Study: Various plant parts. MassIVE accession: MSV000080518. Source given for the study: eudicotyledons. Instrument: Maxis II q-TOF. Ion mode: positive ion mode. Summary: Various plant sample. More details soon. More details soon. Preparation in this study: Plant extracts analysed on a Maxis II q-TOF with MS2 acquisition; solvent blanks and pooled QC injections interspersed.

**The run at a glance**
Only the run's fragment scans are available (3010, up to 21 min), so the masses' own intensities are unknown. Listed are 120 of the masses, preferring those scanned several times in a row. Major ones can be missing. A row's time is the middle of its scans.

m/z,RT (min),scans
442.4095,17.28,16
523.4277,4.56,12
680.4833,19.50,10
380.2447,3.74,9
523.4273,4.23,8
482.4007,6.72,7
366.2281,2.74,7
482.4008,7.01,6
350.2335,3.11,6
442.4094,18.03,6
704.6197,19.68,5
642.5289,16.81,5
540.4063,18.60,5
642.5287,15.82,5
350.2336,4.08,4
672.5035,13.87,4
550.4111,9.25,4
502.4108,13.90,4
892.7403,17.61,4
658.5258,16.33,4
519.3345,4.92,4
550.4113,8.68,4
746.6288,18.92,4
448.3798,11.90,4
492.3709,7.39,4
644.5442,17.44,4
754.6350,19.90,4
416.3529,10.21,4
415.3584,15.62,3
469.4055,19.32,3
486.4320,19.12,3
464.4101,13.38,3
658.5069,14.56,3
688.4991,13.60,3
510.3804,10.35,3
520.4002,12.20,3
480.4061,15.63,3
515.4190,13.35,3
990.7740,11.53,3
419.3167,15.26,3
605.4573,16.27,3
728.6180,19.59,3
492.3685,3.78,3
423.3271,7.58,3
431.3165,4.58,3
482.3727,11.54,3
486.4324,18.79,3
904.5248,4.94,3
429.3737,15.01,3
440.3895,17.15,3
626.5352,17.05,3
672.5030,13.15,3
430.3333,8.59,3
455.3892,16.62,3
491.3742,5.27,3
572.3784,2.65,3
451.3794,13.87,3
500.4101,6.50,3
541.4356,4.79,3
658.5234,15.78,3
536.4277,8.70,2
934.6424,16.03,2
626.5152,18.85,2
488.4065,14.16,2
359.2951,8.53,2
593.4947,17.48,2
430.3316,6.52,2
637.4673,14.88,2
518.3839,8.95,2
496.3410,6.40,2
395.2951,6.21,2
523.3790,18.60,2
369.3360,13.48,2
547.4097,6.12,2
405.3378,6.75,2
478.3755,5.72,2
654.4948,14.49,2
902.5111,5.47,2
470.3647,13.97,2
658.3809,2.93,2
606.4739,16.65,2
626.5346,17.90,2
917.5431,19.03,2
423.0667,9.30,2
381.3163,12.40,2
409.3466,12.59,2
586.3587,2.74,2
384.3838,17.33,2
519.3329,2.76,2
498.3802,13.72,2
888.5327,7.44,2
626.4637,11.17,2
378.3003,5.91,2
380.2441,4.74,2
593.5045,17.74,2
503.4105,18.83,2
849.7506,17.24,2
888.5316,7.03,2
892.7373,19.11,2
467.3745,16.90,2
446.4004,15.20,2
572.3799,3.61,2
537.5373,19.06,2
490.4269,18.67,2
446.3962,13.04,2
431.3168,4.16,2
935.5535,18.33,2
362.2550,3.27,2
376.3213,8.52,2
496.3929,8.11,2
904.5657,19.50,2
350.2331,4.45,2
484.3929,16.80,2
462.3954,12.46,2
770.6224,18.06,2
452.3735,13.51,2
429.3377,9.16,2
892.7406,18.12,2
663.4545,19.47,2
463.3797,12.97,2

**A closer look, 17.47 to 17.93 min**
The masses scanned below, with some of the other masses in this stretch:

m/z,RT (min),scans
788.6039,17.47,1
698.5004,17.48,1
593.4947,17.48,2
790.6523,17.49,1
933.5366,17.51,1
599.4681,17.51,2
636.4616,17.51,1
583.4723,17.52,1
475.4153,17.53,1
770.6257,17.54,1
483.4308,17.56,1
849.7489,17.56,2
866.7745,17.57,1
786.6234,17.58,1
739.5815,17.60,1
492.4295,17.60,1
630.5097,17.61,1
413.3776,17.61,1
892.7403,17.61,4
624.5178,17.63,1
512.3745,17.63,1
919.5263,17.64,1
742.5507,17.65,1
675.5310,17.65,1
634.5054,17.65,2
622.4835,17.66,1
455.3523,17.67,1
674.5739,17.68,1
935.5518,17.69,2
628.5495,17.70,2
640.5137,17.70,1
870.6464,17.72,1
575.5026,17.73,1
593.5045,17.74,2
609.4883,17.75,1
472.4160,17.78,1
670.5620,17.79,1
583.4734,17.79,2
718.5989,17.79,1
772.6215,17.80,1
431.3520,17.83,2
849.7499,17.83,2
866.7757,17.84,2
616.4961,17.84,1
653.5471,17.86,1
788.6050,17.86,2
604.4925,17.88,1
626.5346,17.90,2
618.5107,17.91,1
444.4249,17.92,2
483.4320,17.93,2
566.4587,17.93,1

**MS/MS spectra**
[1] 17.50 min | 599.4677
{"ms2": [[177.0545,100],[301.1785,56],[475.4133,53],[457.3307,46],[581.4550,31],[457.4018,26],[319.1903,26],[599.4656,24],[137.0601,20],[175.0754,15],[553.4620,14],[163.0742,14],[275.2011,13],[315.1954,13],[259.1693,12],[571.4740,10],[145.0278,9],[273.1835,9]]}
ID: Likely formula C38H62O5 ([M+H]+, ion C38H63O5+).
Annotated peaks:
137.0601 C8H9O2+
145.0278 C9H5O2+
175.0754 C11H11O2+
177.0545 C10H9O3+
259.1693 C17H23O2+
273.1835 C18H25O2+
275.2011 C18H27O2+
301.1785 C19H25O3+
315.1954 C20H27O3+
319.1903 C19H27O4+
457.3307 C29H45O4+
457.4018 C31H53O2+
475.4133 C31H55O3+
553.4620 C37H61O3+ (loss of CH2O2)
571.4740 C37H63O4+ (loss of CO)
581.4550 C38H61O4+ (loss of H2O)
599.4656 precursor

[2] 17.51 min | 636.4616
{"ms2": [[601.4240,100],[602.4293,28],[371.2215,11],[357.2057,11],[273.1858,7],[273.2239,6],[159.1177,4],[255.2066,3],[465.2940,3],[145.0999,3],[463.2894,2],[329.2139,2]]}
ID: Likely formula C40H58O5 ([M+NH4]+, ion C40H62NO5+).
Annotated peaks:
273.1858 C18H25O2+
357.2057 C22H29O4+
371.2215 C23H31O4+
601.4240 C40H57O4+ (loss of H2O + NH3)

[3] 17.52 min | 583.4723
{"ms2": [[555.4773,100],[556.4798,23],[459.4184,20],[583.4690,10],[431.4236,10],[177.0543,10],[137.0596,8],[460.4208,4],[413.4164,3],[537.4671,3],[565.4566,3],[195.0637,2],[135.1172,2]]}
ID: Tentative composition C38H63O4+.
Annotated peaks:
137.0596 C8H9O2+
177.0543 C10H9O3+
431.4236 C30H55O+
459.4184 C31H55O2+
555.4773 C37H63O3+ (loss of CO)
583.4690 precursor

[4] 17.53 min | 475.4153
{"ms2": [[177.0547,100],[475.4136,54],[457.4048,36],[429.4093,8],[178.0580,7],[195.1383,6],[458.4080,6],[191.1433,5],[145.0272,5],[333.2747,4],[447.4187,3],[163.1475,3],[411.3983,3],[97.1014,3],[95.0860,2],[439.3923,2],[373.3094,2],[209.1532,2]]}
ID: Ion formula C31H55O3+; adduct and structure open.

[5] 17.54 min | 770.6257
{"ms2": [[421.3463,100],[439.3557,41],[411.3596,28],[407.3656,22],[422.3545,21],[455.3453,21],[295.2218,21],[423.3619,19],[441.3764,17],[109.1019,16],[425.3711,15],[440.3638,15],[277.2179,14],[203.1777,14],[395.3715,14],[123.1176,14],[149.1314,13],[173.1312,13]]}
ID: Small ions: 109.1019 C8H13+.

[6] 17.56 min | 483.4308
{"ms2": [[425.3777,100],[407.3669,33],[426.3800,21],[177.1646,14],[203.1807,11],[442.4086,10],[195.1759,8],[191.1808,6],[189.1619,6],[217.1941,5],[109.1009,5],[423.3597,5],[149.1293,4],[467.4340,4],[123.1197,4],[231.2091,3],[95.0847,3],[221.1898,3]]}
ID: Tentative composition C32H55N2O+.
Annotated peaks:
109.1009 C8H13+
177.1646 C13H21+
217.1941 C16H25+
407.3669 C30H47+ (loss of C2H8N2O)
423.3597 C30H47O+ (loss of C2H8N2)
425.3777 C30H49O+ (loss of C2H6N2)

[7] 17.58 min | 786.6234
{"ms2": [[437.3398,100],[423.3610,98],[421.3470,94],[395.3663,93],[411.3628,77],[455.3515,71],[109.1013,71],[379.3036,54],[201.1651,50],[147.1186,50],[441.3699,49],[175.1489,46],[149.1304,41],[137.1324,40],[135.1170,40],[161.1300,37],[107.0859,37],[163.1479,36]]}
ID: Small ions: 137.1324 C10H17+, 109.1013 C8H13+, 107.0859 C8H11+.

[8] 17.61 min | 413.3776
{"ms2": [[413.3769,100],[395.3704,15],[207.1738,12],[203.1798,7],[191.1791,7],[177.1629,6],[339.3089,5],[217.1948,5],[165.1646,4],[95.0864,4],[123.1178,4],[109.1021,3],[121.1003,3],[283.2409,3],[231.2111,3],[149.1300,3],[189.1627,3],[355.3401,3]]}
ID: Ion formula C29H49O+; adduct and structure open.
Annotated peaks:
95.0864 C7H11+
109.1021 C8H13+
165.1646 C12H21+
177.1629 C13H21+
191.1791 C14H23+
203.1798 C15H23+
207.1738 C14H23O+
217.1948 C16H25+
231.2111 C17H27+
283.2409 C21H31+
413.3769 precursor
Ranked candidates for C29H48O [M+H]+:
C=C(C)C1CCC2(C)CCC3(C)C(CCC4C5(C)CC(O)C(C)(C)C5CCC43C)C12 (15%)
C=C(C)C1CCC2(C)CCC3C(CCC4C3(C)CCC3C(C)(C)C(O)CCC34C)C12 (4%)
CC(C)C1CCC2C3=CCC4C(CCC5C(C)(C)C(O)CCC45C)C3(C)CCC21C (4%)
not listed (77%)

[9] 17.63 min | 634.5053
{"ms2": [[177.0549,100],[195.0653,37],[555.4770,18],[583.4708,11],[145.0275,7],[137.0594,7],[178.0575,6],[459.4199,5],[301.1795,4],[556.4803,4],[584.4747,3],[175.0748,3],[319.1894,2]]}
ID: Likely formula C38H64O6 ([M+NH4]+, ion C38H68NO6+). Class: Cinnamic acids and derivatives.
Annotated peaks:
137.0594 C8H9O2+
145.0275 C9H5O2+
177.0549 C10H9O3+
195.0653 C10H11O4+
301.1795 C19H25O3+
459.4199 C31H55O2+
555.4770 C37H63O3+ (loss of CH5NO3)
Ranked candidates for C38H64O6 [M+NH4]+:
COc1cc(C=CC(=O)OCCCCCCCCCCCCCCCCCCCCCCCCCCCC(=O)O)ccc1O (in silico) (11%)
not listed (89%)

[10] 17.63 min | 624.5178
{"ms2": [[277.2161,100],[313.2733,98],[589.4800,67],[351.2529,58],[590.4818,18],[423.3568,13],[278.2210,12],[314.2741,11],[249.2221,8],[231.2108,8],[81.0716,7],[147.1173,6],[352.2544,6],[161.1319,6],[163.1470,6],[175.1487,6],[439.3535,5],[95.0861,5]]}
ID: Likely formula C37H66O6 ([M+NH4]+, ion C37H70NO6+). Class: Glycerolipids.
Annotated peaks:
95.0861 C7H11+
231.2108 C17H27+
249.2221 C17H29O+
277.2161 C18H29O2+
313.2733 C19H37O3+
351.2529 C21H35O4+
589.4800 C37H65O5+ (loss of H2O + NH3)

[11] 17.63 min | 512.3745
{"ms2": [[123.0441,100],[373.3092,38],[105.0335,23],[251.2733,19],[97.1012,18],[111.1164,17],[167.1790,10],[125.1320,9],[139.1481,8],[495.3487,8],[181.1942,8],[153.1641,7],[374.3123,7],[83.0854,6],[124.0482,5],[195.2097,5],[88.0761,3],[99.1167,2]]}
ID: Tentative composition C32H50NO4+.
Annotated peaks:
83.0854 C6H11+
97.1012 C7H13+
105.0335 C7H5O+
111.1164 C8H15+
123.0441 C7H7O2+
125.1320 C9H17+
139.1481 C10H19+
153.1641 C11H21+
167.1790 C12H23+
181.1942 C13H25+
195.2097 C14H27+
251.2733 C18H35+
373.3092 C25H41O2+
495.3487 C32H47O4+ (loss of NH3)

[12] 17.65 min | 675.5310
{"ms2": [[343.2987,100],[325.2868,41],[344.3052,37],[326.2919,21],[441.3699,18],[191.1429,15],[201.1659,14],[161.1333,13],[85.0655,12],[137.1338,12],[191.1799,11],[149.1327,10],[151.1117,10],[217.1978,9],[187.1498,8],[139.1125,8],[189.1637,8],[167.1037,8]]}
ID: Ion formula C40H71N2O6+; adduct and structure open. Another ion of the same compound would help confirm this.
Annotated peaks:
85.0655 C5H9O+
139.1125 C9H15O+
151.1117 C10H15O+
189.1637 C14H21+
191.1429 C13H19O+
191.1799 C14H23+
343.2987 C24H39O+
441.3699 C25H49N2O4+

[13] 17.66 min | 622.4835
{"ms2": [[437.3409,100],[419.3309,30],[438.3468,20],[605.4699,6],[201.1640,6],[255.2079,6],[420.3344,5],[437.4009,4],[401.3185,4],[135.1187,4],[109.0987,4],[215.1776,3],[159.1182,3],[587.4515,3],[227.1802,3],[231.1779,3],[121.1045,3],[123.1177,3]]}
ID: Likely formula C40H60O4 ([M+NH4]+, ion C40H64NO4+).
Annotated peaks:
201.1640 C15H21+
419.3309 C30H43O+
437.3409 C30H45O2+

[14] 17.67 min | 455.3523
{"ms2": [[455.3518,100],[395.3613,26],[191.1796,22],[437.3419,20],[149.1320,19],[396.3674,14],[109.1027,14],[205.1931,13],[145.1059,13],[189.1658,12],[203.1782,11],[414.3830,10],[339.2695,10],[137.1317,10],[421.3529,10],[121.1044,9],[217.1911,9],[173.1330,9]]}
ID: Ion formula C30H47O3+; adduct and structure open. Possibly formed in the source.

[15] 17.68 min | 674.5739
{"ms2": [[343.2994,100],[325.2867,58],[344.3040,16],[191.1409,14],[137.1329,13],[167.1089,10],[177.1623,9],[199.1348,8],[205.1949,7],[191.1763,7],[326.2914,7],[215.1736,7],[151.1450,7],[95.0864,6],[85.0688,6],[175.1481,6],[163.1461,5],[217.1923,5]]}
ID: Tentative composition C42H76NO5+.
Annotated peaks:
95.0864 C7H11+
137.1329 C10H17+
205.1949 C15H25+
343.2994 C24H39O+

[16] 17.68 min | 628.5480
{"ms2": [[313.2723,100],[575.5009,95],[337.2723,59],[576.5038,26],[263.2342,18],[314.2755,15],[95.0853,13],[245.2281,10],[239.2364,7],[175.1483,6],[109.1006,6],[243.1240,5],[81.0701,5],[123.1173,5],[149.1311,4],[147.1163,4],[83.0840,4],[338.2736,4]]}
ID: Tentative composition C37H74NO6+.
Annotated peaks:
81.0701 C6H9+
95.0853 C7H11+
109.1006 C8H13+
239.2364 C16H31O+
313.2723 C19H37O3+
337.2723 C21H37O3+
575.5009 C37H67O4+ (loss of 2 H2O + NH3)

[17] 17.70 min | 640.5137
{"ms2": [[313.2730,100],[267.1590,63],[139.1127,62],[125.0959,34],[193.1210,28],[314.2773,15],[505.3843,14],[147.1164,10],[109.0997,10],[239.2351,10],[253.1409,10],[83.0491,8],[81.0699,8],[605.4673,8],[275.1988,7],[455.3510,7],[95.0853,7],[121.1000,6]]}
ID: Tentative composition C37H70NO7+. Class: Fatty Acyls.
Annotated peaks:
81.0699 C6H9+
83.0491 C5H7O+
95.0853 C7H11+
125.0959 C8H13O+
267.1590 C15H23O4+
313.2730 C19H37O3+
Ranked candidates for C37H66O7 [M+NH4]+:
Bullatacin, CCCCCCCCCCC(O)C1CCC(C2CCC(C(O)CCCCCCCCCCC(O)CC3=CC(C)OC3=O)O2)O1 (9%)
Bullatacinone, CCCCCCCCCCC(O)C1CCC(C2CCC(C(O)CCCCCCCCCCC3CC(CC(C)=O)C(=O)O3)O2)O1 (7%)
CCCCCCCCCCCCC(O)C1CCC(C(O)CCCCCCC(=O)CCCCCC(O)CC2=CC(C)OC2=O)O1 (4%)
not listed (80%)

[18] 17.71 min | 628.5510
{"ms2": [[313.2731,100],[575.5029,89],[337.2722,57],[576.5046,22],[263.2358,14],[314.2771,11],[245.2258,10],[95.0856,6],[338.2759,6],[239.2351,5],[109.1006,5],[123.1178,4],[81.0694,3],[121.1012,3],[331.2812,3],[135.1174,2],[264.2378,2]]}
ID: Tentative composition C37H74NO6+.
Annotated peaks:
95.0856 C7H11+
109.1006 C8H13+
245.2258 C18H29+
263.2358 C18H31O+
313.2731 C19H37O3+
337.2722 C21H37O3+
575.5029 C37H67O4+ (loss of 2 H2O + NH3)

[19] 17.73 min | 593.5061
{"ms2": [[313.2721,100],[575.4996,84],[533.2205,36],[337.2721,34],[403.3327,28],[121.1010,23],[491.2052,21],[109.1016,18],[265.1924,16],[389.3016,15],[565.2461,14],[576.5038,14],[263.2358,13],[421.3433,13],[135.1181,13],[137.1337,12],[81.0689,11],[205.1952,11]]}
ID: Small ions: 109.1016 C8H13+.

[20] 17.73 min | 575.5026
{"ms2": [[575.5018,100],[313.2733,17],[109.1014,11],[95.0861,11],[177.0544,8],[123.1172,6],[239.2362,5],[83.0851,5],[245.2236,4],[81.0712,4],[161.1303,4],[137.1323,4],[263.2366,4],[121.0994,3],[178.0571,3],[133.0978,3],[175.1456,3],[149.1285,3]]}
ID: Tentative composition C37H67O4+.
Annotated peaks:
83.0851 C6H11+
95.0861 C7H11+
109.1014 C8H13+
137.1323 C10H17+
177.0544 C10H9O3+
239.2362 C16H31O+
263.2366 C18H31O+
313.2733 C19H37O3+
575.5018 precursor

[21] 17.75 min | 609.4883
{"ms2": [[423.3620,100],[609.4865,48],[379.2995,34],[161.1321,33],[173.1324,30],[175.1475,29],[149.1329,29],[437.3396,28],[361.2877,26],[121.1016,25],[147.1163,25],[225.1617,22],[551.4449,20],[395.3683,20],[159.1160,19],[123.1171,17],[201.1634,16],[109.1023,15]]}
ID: Tentative composition C40H65O4+.
Annotated peaks:
159.1160 C12H15+
173.1324 C13H17+
201.1634 C15H21+
361.2877 C27H37+
379.2995 C27H39O+
395.3683 C29H47+
423.3620 C30H47O+
437.3396 C30H45O2+
551.4449 C37H59O3+ (loss of C3H6O)
609.4865 precursor

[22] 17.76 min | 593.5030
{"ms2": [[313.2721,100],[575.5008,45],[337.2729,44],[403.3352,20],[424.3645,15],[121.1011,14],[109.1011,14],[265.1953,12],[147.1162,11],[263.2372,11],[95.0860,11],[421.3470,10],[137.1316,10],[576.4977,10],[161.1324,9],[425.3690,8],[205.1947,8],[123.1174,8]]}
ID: Small ions: 137.1316 C10H17+, 109.1011 C8H13+, 95.0860 C7H11+.

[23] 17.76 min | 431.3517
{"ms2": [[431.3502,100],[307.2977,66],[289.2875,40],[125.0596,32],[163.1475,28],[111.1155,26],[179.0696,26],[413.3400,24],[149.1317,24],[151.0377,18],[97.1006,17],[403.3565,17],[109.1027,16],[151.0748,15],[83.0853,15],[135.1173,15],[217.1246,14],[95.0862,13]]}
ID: Tentative composition C28H47O3+.
Annotated peaks:
83.0853 C6H11+
95.0862 C7H11+
97.1006 C7H13+
125.0596 C7H9O2+
151.0748 C9H11O2+
179.0696 C10H11O3+
289.2875 C21H37+
403.3565 C27H47O2+ (loss of CO)
413.3400 C28H45O2+ (loss of H2O)
431.3502 precursor

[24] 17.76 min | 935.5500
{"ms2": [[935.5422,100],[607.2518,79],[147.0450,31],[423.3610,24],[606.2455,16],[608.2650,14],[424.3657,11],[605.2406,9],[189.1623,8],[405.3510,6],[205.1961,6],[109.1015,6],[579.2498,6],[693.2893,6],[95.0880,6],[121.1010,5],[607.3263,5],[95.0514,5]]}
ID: Small ions: 109.1015 C8H13+.

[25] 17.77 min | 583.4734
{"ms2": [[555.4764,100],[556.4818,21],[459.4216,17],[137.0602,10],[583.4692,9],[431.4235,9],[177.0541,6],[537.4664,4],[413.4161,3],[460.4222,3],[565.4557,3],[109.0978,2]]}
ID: Tentative composition C38H63O4+.
Annotated peaks:
137.0602 C8H9O2+
177.0541 C10H9O3+
431.4235 C30H55O+
459.4216 C31H55O2+
537.4664 C37H61O2+ (loss of CH2O2)
555.4764 C37H63O3+ (loss of CO)
583.4692 precursor

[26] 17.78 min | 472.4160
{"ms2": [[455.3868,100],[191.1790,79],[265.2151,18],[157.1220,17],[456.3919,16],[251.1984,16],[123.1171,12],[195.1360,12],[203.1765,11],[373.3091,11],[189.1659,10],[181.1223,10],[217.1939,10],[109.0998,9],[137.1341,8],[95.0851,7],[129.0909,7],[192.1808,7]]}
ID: Tentative composition C31H54NO2+.
Annotated peaks:
95.0851 C7H11+
129.0909 C7H13O2+
157.1220 C9H17O2+
181.1223 C11H17O2+
191.1790 C14H23+
217.1939 C16H25+
265.2151 C17H29O2+
373.3091 C25H41O2+ (loss of C6H13N)
455.3868 C31H51O2+ (loss of NH3)

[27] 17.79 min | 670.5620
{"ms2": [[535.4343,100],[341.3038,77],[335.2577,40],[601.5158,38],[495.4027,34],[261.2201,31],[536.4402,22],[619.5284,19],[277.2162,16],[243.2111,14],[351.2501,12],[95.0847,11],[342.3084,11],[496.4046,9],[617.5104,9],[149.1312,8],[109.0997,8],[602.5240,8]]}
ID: Ion formula C39H76NO7+; adduct and structure open.
Annotated peaks:
95.0847 C7H11+
243.2111 C18H27+
261.2201 C18H29O+
277.2162 C18H29O2+
335.2577 C21H35O3+
341.3038 C21H41O3+
495.4027 C30H55O5+

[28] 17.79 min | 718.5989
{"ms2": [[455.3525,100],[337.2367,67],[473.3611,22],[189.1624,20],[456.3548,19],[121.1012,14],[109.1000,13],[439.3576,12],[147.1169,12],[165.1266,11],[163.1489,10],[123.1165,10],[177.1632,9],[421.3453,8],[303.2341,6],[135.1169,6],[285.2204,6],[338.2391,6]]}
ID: Tentative composition C44H80NO6+.

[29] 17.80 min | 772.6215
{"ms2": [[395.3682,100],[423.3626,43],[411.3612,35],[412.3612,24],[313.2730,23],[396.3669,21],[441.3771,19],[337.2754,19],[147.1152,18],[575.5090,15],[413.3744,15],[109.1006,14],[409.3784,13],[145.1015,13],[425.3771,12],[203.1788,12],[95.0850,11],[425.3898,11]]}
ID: Small ions: 145.1015 C11H13+, 109.1006 C8H13+, 95.0850 C7H11+.

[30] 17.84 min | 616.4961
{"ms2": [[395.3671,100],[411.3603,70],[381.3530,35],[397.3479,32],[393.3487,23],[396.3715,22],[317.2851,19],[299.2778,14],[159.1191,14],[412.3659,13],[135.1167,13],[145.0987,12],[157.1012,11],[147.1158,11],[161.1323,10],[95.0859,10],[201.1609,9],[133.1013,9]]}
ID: Likely formula C38H62O5 ([M+NH4]+, ion C38H66NO5+). A better scan would help confirm this.
Annotated peaks:
95.0859 C7H11+
157.1012 C12H13+
317.2851 C22H37O+
381.3530 C28H45+
395.3671 C29H47+
397.3479 C28H45O+
411.3603 C29H47O+

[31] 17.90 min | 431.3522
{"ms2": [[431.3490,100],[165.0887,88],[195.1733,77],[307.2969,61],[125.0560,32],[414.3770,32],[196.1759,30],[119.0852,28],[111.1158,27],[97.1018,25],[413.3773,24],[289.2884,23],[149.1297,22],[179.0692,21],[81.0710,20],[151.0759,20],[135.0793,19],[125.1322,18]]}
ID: Small ions: 151.0759 C9H11O2+, 125.1322 C9H17+, 119.0852 C9H11+, 97.1018 C7H13+.

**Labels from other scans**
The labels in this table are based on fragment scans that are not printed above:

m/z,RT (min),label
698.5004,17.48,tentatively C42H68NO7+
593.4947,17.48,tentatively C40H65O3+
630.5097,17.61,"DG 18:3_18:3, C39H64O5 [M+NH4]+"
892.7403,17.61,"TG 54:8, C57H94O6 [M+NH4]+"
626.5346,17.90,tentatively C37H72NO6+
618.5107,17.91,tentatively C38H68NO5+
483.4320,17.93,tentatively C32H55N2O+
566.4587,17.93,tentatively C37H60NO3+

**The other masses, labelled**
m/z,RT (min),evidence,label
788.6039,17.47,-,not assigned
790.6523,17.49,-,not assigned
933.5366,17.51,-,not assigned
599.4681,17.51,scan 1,probably C38H62O5 [M+H]+
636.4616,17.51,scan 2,probably C40H58O5 [M+NH4]+
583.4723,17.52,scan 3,tentatively C38H63O4+
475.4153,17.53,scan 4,probably C31H55O3+
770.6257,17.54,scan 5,not assigned
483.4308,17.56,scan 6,tentatively C32H55N2O+
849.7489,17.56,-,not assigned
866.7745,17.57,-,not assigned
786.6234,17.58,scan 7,not assigned
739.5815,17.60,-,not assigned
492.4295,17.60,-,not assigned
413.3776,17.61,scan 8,C29H49O+
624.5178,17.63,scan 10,probably C37H66O6 [M+NH4]+
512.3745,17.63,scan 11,tentatively C32H50NO4+
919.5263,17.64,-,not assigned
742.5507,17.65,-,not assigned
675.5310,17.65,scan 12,probably C40H71N2O6+
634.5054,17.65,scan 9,probably C38H64O6 [M+NH4]+
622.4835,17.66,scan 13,probably C40H60O4 [M+NH4]+
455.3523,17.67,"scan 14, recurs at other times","probably C30H47O3+ (perhaps background, or a peak's tail)"
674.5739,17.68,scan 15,tentatively C42H76NO5+
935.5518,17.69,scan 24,not assigned
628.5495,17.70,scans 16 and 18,tentatively C37H74NO6+
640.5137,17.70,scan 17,tentatively C37H70NO7+
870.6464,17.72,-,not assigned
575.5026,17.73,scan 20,tentatively C37H67O4+
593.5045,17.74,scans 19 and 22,not assigned
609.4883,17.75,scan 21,tentatively C40H65O4+
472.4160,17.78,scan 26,tentatively C31H54NO2+
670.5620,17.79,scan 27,C39H76NO7+
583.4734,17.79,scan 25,tentatively C38H63O4+
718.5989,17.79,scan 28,tentatively C44H80NO6+
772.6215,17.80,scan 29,not assigned
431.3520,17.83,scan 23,tentatively C28H47O3+
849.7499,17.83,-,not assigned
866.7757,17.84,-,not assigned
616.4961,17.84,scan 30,probably C38H62O5 [M+NH4]+
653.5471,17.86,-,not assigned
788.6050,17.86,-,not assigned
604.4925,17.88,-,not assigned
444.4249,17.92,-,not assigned